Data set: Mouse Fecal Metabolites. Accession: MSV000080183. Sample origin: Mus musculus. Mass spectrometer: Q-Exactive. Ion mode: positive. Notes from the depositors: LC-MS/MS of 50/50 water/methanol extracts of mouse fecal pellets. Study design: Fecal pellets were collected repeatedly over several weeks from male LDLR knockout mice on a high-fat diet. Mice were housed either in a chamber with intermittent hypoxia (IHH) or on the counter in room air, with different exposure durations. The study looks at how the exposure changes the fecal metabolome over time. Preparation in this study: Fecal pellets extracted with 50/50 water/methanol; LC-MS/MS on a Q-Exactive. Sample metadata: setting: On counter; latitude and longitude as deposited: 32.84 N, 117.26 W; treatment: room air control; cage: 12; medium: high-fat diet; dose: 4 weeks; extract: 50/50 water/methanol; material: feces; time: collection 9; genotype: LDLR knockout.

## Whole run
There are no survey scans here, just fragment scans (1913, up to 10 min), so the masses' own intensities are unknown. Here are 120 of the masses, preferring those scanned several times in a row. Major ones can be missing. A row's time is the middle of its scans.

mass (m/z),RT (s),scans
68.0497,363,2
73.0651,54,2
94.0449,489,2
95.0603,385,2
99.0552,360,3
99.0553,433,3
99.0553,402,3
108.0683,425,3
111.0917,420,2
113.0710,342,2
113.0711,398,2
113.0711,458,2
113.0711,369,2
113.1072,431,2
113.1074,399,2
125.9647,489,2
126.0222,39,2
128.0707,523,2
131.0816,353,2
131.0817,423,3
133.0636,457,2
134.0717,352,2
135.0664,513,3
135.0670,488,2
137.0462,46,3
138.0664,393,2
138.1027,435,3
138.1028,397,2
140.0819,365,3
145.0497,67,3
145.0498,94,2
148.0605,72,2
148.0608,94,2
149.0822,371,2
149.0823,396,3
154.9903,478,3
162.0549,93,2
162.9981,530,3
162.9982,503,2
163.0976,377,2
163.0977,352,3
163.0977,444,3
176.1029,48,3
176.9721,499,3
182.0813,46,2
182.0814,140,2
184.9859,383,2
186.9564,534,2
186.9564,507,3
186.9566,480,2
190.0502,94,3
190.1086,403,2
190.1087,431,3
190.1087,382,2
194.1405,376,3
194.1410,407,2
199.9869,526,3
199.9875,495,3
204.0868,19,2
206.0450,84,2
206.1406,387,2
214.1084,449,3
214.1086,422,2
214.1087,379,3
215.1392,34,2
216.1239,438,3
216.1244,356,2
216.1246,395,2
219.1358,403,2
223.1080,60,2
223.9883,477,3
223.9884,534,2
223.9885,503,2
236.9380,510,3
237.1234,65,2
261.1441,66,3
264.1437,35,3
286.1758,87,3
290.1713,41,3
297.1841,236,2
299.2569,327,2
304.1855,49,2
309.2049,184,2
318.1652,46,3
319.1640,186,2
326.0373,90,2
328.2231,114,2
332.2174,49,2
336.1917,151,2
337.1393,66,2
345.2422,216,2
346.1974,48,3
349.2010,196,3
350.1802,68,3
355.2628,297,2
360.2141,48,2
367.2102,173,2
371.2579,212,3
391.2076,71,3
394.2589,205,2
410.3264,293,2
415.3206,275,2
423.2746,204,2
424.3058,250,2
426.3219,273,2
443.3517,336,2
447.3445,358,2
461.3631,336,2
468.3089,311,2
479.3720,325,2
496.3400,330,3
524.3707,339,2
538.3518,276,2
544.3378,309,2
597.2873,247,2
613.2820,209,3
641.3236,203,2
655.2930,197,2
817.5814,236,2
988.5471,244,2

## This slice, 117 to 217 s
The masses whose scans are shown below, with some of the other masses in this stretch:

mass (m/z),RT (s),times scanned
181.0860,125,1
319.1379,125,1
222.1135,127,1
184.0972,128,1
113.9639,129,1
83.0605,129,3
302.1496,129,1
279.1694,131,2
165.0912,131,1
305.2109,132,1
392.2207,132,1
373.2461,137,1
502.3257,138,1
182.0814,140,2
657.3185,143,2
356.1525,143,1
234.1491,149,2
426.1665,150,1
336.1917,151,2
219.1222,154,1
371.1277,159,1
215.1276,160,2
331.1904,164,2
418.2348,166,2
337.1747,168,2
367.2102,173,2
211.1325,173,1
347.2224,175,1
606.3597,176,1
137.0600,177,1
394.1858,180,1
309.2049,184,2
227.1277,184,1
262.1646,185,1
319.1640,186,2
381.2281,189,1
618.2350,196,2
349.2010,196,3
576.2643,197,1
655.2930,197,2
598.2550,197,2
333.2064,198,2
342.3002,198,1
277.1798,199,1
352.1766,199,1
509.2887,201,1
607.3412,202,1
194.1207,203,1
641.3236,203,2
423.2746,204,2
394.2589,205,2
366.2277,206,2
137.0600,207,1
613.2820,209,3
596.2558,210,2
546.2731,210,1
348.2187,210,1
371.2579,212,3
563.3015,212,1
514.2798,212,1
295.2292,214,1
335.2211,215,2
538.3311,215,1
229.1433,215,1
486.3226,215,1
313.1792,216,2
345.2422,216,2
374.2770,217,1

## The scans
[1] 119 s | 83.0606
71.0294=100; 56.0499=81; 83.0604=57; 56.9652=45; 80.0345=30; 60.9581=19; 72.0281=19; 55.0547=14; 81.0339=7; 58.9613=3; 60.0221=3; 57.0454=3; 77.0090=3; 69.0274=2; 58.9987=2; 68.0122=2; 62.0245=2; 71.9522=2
Composition C4H7N2+; not identified further. This scan alone may not settle the call. Some main peaks are unassigned, so the spectrum may be mixed.

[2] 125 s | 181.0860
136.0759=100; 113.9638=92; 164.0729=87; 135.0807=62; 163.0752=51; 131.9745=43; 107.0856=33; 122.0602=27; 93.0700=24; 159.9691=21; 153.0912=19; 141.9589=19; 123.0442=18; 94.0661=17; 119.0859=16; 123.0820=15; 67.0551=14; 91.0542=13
Composition C10H13O3+; not identified further. Some main peaks are unassigned, so the spectrum may be mixed.

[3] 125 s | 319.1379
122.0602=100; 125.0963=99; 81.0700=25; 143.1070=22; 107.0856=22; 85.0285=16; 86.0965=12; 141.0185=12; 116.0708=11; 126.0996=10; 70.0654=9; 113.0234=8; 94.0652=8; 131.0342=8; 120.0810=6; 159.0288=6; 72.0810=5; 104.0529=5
Mass differences fit C6H8O6 to 143.1070. Low-mass fragments fit 120.0810 C8H10N+, 116.0708 C5H10NO2+, 113.0234 C5H5O3+, 107.0856 C8H11+, 94.0652 C6H8N+, 86.0965 C5H12N+, 85.0285 C4H5O2+, 81.0700 C6H9+, 72.0810 C4H10N+, 70.0654 C4H8N+.

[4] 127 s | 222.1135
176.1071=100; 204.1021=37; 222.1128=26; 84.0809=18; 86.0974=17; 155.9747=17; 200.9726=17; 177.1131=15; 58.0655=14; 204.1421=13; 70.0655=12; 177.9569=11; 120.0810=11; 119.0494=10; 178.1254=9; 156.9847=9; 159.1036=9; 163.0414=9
Ion C12H16NO3+, likely [M+H]+ of C12H15NO3; structure open. This scan alone may not settle the call.
Assigned peaks:
  222.1128 C12H16NO3+ (precursor)
  204.1021 C12H14NO2+ (H2O lost)
  176.1071 C11H14NO+ (CH2O2 lost)
  120.0810 C8H10N+ (C4H6O3 lost)
  119.0494 C8H7O+ (C4H9NO2 lost)
  86.0974 C5H12N+ (C7H4O3 lost)
  84.0809 C5H10N+ (C7H6O3 lost)
  70.0655 C4H8N+ (C8H8O3 lost)
  58.0655 C3H8N+ (C9H8O3 lost)

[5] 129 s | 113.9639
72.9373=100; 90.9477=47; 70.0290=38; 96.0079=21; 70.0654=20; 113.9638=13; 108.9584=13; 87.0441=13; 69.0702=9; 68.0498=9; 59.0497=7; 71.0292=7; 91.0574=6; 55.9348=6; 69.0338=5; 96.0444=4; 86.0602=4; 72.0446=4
Likely iron adduct ion: FeC2H4NO+.

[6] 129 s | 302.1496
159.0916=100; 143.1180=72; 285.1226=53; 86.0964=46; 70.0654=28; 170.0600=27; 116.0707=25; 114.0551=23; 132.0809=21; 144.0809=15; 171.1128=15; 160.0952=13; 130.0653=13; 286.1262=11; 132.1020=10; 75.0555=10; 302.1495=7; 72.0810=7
[M+H]+ of C16H19N3O3; probably trp-pro, NC(Cc1c[nH]c2ccccc12)C(=O)N1CCCC1C(=O)O or a near isomer. Class: Carboxylic acids and derivatives.
Assigned peaks:
  302.1495 C16H20N3O3+ (precursor)
  285.1226 C16H17N2O3+ (NH3 lost)
  171.1128 C8H15N2O2+ (C8H5NO lost)
  170.0600 C11H8NO+ (C5H12N2O2 lost)
  159.0916 C10H11N2+ (C6H9NO3 lost)
  144.0809 C10H10N+ (C6H10N2O3 lost)
  143.1180 C7H15N2O+ (C9H5NO2 lost)
  132.1020 C6H14NO2+ (C10H6N2O lost)
  132.0809 C9H10N+ (C7H10N2O3 lost)
  130.0653 C9H8N+ (C7H12N2O3 lost)
  116.0707 C5H10NO2+ (C11H10N2O lost)
  114.0551 C5H8NO2+ (C11H12N2O lost)
  86.0964 C5H12N+
  75.0555 C2H7N2O+
  72.0810 C4H10N+
  70.0654 C4H8N+

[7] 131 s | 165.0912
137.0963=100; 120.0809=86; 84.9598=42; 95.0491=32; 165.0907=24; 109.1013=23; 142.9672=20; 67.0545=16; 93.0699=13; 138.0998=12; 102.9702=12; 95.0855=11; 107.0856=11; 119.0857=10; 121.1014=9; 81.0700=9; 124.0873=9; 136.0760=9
Mass differences fit CO to 137.0963, CH2O2 to 119.0857. Low-mass fragments fit 121.1014 C9H13+, 120.0809 C8H10N+, 119.0857 C9H11+, 109.1013 C8H13+, 107.0856 C8H11+, 95.0855 C7H11+, 93.0699 C7H9+, 81.0700 C6H9+, 67.0545 C5H7+.

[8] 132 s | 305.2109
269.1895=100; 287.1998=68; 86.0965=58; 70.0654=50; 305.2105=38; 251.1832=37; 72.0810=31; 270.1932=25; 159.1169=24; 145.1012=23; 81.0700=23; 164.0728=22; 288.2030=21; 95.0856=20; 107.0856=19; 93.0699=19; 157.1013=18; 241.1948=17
Mass differences fit H2O to 287.1998, 2 H2O to 269.1895, CH2O2 + H2O to 241.1948. Low-mass fragments fit 159.1169 C12H15+, 157.1013 C12H13+, 145.1012 C11H13+, 107.0856 C8H11+, 95.0856 C7H11+, 93.0699 C7H9+, 86.0965 C5H12N+, 81.0700 C6H9+, 72.0810 C4H10N+, 70.0654 C4H8N+.

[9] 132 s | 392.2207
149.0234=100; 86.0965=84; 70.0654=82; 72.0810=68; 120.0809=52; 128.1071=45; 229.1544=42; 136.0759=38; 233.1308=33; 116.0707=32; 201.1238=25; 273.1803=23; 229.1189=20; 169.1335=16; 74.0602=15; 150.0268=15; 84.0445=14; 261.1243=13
[M+H]+ of C20H29N3O5; a weak lead is Tyr-Pro-Ile, CCC(C)C(NC(=O)C1CCCN1C(=O)C(N)Cc1ccc(O)cc1)C(=O)O or something close to it.
Assigned peaks:
  273.1803 C13H25N2O4+ (C7H5NO lost)
  261.1243 C14H17N2O3+ (C6H13NO2 lost)
  229.1544 C11H21N2O3+ (C9H9NO2 lost)
  229.1189 C10H17N2O4+ (C10H13NO lost)
  201.1238 C9H17N2O3+ (C11H13NO2 lost)
  169.1335 C9H17N2O+
  149.0234 C8H5O3+
  136.0759 C8H10NO+
  128.1071 C7H14NO+
  120.0809 C8H10N+
  116.0707 C5H10NO2+
  86.0965 C5H12N+
  84.0445 C4H6NO+
  74.0602 C3H8NO+
  72.0810 C4H10N+
  70.0654 C4H8N+

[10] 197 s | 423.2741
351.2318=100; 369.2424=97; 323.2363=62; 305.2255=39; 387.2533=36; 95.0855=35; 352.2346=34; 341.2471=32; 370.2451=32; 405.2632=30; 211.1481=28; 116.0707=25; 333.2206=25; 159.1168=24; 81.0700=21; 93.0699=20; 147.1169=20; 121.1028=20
Mass differences fit H2O to 405.2632, 2 H2O to 387.2533, 3 H2O to 369.2424. Low-mass fragments fit 159.1168 C12H15+, 147.1169 C11H15+, 116.0707 C5H10NO2+, 95.0855 C7H11+, 93.0699 C7H9+, 81.0700 C6H9+. Ranked ion formulas (unconfirmed): C25H35N4O2+ 0.11.

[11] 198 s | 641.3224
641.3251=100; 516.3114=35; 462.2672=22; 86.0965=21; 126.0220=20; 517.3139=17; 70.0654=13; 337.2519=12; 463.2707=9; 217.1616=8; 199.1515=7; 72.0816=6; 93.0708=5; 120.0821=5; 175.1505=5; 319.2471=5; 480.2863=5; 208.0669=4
Low-mass fragments fit 93.0708 C7H9+, 86.0965 C5H12N+, 72.0816 C4H10N+, 70.0654 C4H8N+.

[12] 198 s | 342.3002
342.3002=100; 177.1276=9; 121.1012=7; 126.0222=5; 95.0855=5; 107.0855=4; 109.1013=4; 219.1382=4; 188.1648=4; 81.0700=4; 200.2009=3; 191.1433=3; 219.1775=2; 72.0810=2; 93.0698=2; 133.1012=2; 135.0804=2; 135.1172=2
Tentative composition C20H40NO3+.
Assigned peaks:
  342.3002 C20H40NO3+ (precursor)
  200.2009 C12H26NO+ (C8H14O2 lost)
  188.1648 C10H22NO2+ (C10H18O lost)
  177.1276 C12H17O+
  135.1172 C10H15+
  135.0804 C9H11O+
  133.1012 C10H13+
  121.1012 C9H13+
  109.1013 C8H13+
  107.0855 C8H11+
  95.0855 C7H11+
  93.0698 C7H9+
  81.0700 C6H9+
  72.0810 C4H10N+

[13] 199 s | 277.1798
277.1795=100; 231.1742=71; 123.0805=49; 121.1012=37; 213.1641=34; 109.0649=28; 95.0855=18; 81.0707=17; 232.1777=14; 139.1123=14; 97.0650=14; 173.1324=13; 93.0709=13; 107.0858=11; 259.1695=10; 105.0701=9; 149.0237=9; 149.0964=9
[M+H]+ of C17H24O3; best candidate, uncertain: 13-Keto-8(14)-Podocarpen-18-oic acid, CC1(C(=O)O)CCCC2(C)C3CCC(=O)C=C3CCC12.
Ranked candidates for C17H24O3 [M+H]+:
  13-Keto-8(14)-Podocarpen-18-oic acid, CC1(C(=O)O)CCCC2(C)C3CCC(=O)C=C3CCC12 (60%)
  CC1(C(=O)O)CCC2C(CCC3=CC(=O)CCC32C)C1 (4%)
  CC(C)=C1CC(C)(C(=O)O)C23CCCC12CC(=O)CC3 (3%)
  other (33%)
Assigned peaks:
  277.1795 C17H25O3+ (precursor)
  259.1695 C17H23O2+ (H2O lost)
  231.1742 C16H23O+ (CH2O2 lost)
  213.1641 C16H21+ (CH2O2 + H2O lost)
  173.1324 C13H17+ (C4H8O3 lost)
  149.0964 C10H13O+ (C7H12O2 lost)
  149.0237 C8H5O3+ (C9H20 lost)
  139.1123 C9H15O+ (C8H10O2 lost)
  123.0805 C8H11O+ (C9H14O2 lost)
  121.1012 C9H13+ (C8H12O3 lost)
  109.0649 C7H9O+ (C10H16O2 lost)
  107.0858 C8H11+ (C9H14O3 lost)
  105.0701 C8H9+ (C9H16O3 lost)
  97.0650 C6H9O+ (C11H16O2 lost)
  95.0855 C7H11+ (C10H14O3 lost)
  93.0709 C7H9+ (C10H16O3 lost)
  81.0707 C6H9+ (C11H16O3 lost)

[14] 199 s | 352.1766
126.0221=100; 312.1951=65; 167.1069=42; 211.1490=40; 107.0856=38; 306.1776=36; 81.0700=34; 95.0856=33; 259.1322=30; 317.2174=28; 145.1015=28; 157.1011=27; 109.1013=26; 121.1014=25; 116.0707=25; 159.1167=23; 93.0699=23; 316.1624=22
Ion C15H30NO6S+, likely [M+H]+ of C15H29NO6S; structure open. This scan alone may not settle the call.
Ranked candidates for C15H29NO6S [M+H]+:
  O=C(O)CCCCCCCCCCCC(=O)NCCS(=O)(=O)O (in silico) (11%)
  other (89%)
Assigned peaks:
  167.1069 C10H15O2+
  159.1167 C12H15+
  157.1011 C12H13+
  145.1015 C11H13+
  126.0221 C2H8NO3S+
  121.1014 C9H13+
  116.0707 C5H10NO2+
  109.1013 C8H13+
  107.0856 C8H11+
  95.0856 C7H11+
  93.0699 C7H9+
  81.0700 C6H9+

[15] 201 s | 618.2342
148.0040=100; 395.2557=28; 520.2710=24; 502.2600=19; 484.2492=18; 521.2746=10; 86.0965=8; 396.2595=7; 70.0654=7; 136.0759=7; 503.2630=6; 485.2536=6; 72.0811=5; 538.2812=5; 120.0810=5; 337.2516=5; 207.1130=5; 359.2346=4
[M+Na]+ of C26H45NO10S2; a weak lead is 3-Sulfocholyltaurine, CC(CCC(=O)NCCS(=O)(=O)O)C1CCC2C3C(O)CC4CC(OS(=O)(=O)O)CCC4(C)C3CC(O)C12C or something close to it. Class: Steroids and steroid derivatives. This scan alone may not settle the call.
Ranked candidates for C26H45NO10S2 [M+Na]+:
  3-Sulfocholyltaurine, CC(CCC(=O)NCCS(=O)(=O)O)C1CCC2C3C(O)CC4CC(OS(=O)(=O)O)CCC4(C)C3CC(O)C12C (11%)
  CC(CCC(=O)NCCS(=O)(=O)O)C1CCC2C3C(OS(=O)(=O)O)CC4CC(O)CCC4(C)C3CC(O)C12C (7%)
  CC(CCC(=O)NCCS(=O)(=O)O)C1CCC2C3C(OS(=O)(=O)O)C(O)C4CC(O)CCC4(C)C3CCC12C (6%)
  other (76%)
Assigned peaks:
  538.2812 C26H45NNaO7S+ (SO3 lost)
  520.2710 C26H43NNaO6S+ (H2O4S lost)
  136.0759 C8H10NO+
  120.0810 C8H10N+
  86.0965 C5H12N+
  72.0811 C4H10N+
  70.0654 C4H8N+

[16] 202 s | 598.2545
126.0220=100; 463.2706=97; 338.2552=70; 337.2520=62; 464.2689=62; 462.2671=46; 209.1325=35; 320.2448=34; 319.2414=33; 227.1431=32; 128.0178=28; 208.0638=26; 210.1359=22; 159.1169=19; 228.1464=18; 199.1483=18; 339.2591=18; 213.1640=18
Low-mass fragments fit 159.1169 C12H15+.

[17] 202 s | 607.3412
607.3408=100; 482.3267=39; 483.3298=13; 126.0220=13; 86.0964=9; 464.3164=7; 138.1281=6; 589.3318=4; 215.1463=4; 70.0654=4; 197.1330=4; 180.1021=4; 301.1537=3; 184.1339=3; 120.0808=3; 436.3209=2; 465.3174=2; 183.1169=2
Mass differences fit H2O to 589.3318. Low-mass fragments fit 138.1281 C9H16N+, 120.0808 C8H10N+, 86.0964 C5H12N+, 70.0654 C4H8N+. Ranked ion formulas (unconfirmed): C32H51N2O7S+ 0.19.

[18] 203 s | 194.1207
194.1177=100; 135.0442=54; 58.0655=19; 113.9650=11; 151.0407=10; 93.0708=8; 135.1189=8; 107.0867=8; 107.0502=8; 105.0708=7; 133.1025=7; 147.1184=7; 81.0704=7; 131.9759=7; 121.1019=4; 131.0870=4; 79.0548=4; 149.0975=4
Low-mass fragments fit 107.0867 C8H11+, 58.0655 C3H8N+.

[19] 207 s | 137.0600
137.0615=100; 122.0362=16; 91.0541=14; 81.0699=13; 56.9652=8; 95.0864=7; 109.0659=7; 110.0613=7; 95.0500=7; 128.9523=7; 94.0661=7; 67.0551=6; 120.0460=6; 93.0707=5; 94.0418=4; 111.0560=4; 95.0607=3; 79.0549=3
Mass differences fit CO to 109.0659, C2H2O to 95.0500, CO2 to 93.0707, CH2O2 to 91.0541. Ranked ion formulas (unconfirmed): C8H9O2+ 0.93. If right, neutral C8H8O2, [M+H]+. Under C8H9O2+: fragments: 109.0659 C7H9O+, 95.0500 C6H7O+, 93.0707 C7H9+, 91.0541 C7H7+, 81.0699 C6H9+, 79.0549 C6H7+, 67.0551 C5H7+. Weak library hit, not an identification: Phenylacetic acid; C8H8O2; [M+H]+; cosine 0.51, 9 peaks.

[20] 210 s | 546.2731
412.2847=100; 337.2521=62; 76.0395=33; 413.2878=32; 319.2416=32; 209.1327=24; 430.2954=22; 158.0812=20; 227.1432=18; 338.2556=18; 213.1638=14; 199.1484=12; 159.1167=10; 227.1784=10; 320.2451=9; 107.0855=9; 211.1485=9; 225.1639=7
[M+H]+ of C26H43NO9S; a weak lead is CC(CCC(=O)NCC(=O)O)C1CCC2C3C(O)CC4CC(OS(=O)(=O)O)CCC4(C)C3CC(O)C12C or something close to it. Class: Steroids and steroid derivatives.
Ranked candidates for C26H43NO9S [M+H]+:
  CC(CCC(=O)NCC(=O)O)C1CCC2C3C(O)CC4CC(OS(=O)(=O)O)CCC4(C)C3CC(O)C12C (20%)
  CC(CCC(=O)NCC(=O)O)C1CCC2C3C(OS(=O)(=O)O)CC4CC(O)CCC4(C)C3CC(O)C12C (6%)
  other (74%)
Assigned peaks:
  412.2847 C23H40O6+•
  337.2521 C24H33O+
  319.2416 C24H31+
  227.1784 C17H23+
  227.1432 C16H19O+
  225.1639 C17H21+
  213.1638 C16H21+
  211.1485 C16H19+
  209.1327 C16H17+
  199.1484 C15H19+
  159.1167 C12H15+
  158.0812 C7H12NO3+
  107.0855 C8H11+
  76.0395 C2H6NO2+

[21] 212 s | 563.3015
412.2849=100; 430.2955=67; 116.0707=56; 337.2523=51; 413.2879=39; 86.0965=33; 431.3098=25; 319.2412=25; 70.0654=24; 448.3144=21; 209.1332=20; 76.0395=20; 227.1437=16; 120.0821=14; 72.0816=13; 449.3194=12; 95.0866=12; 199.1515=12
Elutes with scan 20, and together they fit one molecule, C26H43NO9S, as [M+H]+ there and [M+NH4]+ here. [M+NH4]+ of C26H43NO9S; a weak lead is CC(CCC(=O)NCC(=O)O)C1CCC2C3C(O)CC4CC(OS(=O)(=O)O)CCC4(C)C3CC(O)C12C or something close to it. Class: Steroids and steroid derivatives.
Ranked candidates for C26H43NO9S [M+NH4]+:
  CC(CCC(=O)NCC(=O)O)C1CCC2C3C(O)CC4CC(OS(=O)(=O)O)CCC4(C)C3CC(O)C12C (27%)
  CC(CCC(=O)NCC(=O)O)C1CCC2C3C(OS(=O)(=O)O)CC4CC(O)CCC4(C)C3CC(O)C12C (8%)
  other (65%)
Assigned peaks:
  449.3194 C22H45N2O7+ (C4H2O2S lost)
  431.3098 C22H43N2O6+ (C4H4O3S lost)
  412.2849 C23H40O6+•
  227.1437 C16H19O+
  199.1515 C12H23S+
  116.0707 C5H10NO2+
  95.0866 C7H11+
  86.0965 C5H12N+
  76.0395 C2H6NO2+
  72.0816 C4H10N+
  70.0654 C4H8N+

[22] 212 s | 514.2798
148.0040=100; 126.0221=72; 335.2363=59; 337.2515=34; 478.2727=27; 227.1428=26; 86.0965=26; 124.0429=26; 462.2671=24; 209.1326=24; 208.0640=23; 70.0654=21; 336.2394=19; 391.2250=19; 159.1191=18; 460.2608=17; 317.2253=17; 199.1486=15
Tentative composition C26H44NO7S+. Class: Steroids and steroid derivatives.
Assigned peaks:
  337.2515 C24H33O+
  335.2363 C24H31O+
  317.2253 C24H29+
  227.1428 C16H19O+
  209.1326 C16H17+
  208.0640 C7H14NO4S+
  199.1486 C15H19+
  126.0221 C2H8NO3S+
  124.0429 C3H10NO2S+
  86.0965 C5H12N+
  70.0654 C4H8N+

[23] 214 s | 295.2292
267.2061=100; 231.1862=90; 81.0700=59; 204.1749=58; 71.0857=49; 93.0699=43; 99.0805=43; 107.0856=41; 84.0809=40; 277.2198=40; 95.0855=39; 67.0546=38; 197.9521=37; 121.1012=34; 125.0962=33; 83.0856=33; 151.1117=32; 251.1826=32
Mass differences fit H2O to 277.2198. Low-mass fragments fit 95.0855 C7H11+, 93.0699 C7H9+, 84.0809 C5H10N+, 83.0856 C6H11+, 81.0700 C6H9+, 71.0857 C5H11+, 67.0546 C5H7+.

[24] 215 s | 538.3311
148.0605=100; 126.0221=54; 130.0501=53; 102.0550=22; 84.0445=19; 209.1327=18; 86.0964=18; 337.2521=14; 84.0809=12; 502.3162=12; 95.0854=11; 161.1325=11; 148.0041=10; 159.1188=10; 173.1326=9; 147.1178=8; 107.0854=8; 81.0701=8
Low-mass fragments fit 173.1326 C13H17+, 161.1325 C12H17+, 147.1178 C11H15+, 130.0501 C5H8NO3+, 107.0854 C8H11+, 102.0550 C4H8NO2+, 95.0854 C7H11+, 86.0964 C5H12N+, 84.0809 C5H10N+, 84.0445 C4H6NO+, 81.0701 C6H9+.

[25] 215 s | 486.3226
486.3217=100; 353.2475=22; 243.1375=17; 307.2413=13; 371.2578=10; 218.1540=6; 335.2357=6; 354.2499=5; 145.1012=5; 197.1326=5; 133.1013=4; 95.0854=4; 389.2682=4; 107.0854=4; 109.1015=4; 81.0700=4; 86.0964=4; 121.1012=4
Tentative composition C29H44NO5+.
Assigned peaks:
  486.3217 C29H44NO5+ (precursor)
  389.2682 C24H37O4+ (C5H7NO lost)
  371.2578 C24H35O3+ (C5H9NO2 lost)
  353.2475 C24H33O2+ (C5H11NO3 lost)
  335.2357 C24H31O+ (C5H13NO4 lost)
  307.2413 C23H31+ (C6H13NO5 lost)
  243.1375 C16H19O2+
  218.1540 C14H20NO+
  197.1326 C15H17+
  145.1012 C11H13+
  133.1013 C10H13+
  121.1012 C9H13+
  109.1015 C8H13+
  107.0854 C8H11+
  95.0854 C7H11+
  86.0964 C5H12N+
  81.0700 C6H9+

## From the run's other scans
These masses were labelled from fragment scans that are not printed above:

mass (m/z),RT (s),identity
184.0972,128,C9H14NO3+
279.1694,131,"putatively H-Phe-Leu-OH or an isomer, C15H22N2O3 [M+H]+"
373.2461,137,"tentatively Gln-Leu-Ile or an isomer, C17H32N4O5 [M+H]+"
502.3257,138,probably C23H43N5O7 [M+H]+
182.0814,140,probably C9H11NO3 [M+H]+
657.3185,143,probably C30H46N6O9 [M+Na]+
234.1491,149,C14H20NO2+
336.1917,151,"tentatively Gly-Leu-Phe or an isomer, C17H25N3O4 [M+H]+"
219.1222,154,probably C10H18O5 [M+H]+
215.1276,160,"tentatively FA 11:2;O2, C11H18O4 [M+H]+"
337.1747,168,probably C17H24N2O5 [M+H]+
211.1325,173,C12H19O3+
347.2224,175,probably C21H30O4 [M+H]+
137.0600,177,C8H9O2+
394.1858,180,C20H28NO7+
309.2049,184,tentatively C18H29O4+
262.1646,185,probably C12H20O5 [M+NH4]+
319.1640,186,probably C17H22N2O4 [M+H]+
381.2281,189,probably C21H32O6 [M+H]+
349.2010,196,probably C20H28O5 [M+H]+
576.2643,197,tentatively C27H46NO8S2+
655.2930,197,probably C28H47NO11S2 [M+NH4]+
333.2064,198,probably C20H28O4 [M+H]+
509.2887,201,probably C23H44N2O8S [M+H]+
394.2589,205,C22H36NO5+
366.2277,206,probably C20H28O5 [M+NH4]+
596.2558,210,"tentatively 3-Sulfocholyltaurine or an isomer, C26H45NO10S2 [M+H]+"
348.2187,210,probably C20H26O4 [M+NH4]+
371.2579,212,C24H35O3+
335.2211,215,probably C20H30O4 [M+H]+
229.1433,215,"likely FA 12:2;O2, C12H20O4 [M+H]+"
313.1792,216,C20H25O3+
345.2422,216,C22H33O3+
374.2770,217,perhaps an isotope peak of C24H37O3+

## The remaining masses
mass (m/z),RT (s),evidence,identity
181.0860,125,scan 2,probably C10H13O3+ (the spectrum may be mixed)
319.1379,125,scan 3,unlabelled
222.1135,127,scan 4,probably C12H15NO3 [M+H]+
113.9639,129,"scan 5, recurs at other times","probably an iron adduct ion (perhaps background, or a peak's tail)"
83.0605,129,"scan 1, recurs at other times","probably C4H7N2+ (the spectrum may be mixed) (perhaps background, or a peak's tail)"
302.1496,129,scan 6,"likely trp-pro or an isomer, C16H19N3O3 [M+H]+"
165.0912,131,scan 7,unlabelled
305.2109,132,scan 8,unlabelled
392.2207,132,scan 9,"tentatively Tyr-Pro-Ile or an isomer, C20H29N3O5 [M+H]+"
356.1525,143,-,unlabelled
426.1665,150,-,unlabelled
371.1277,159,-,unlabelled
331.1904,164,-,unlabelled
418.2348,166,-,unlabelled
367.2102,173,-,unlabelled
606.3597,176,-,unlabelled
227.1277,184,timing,probably [M+H-H2O]+ of the molecule that gives 262.1646 (C12H20O5)
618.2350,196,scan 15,"tentatively 3-Sulfocholyltaurine or an isomer, C26H45NO10S2 [M+Na]+"
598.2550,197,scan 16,unlabelled
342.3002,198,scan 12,tentatively C20H40NO3+
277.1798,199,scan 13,"tentatively 13-Keto-8(14)-Podocarpen-18-oic acid, C17H24O3 [M+H]+"
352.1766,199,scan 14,probably C15H29NO6S [M+H]+
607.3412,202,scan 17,unlabelled
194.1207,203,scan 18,unlabelled
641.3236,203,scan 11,unlabelled
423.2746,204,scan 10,unlabelled
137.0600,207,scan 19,unlabelled
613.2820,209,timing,probably [M+NH4]+ of the molecule that gives 596.2558 (tentatively 3-Sulfocholyltaurine or an isomer)
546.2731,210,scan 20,"tentatively CC(CCC(=O)NCC(=O)O)C1CCC2C3C(O)CC4CC(OS(=O)(=O)O)CCC4(C)C3CC(O)C12C or an isomer, C26H43NO9S [M+H]+"
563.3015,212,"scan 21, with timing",probably [M+NH4]+ of the molecule that gives 546.2731 (C26H43NO9S)
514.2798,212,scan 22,tentatively C26H44NO7S+
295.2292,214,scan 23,unlabelled
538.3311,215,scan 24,unlabelled
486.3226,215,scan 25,tentatively C29H44NO5+

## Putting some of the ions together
- At 185 s, 2 masses probably come from one molecule, C12H20O5: 262.1646 [M+NH4]+ and 227.1277 [M+H-H2O]+.
- At 210 s, 2 masses probably come from one molecule, tentatively 3-Sulfocholyltaurine or an isomer (C26H45NO10S2): 596.2558 [M+H]+ and 613.2820 [M+NH4]+.
- At 210 s, 2 masses probably come from one molecule, tentatively CC(CCC(=O)NCC(=O)O)C1CCC2C3C(O)CC4CC(OS(=O)(=O)O)CCC4(C)C3CC(O)C12C or an isomer (C26H43NO9S): 546.2731 [M+H]+ and 563.3015 [M+NH4]+.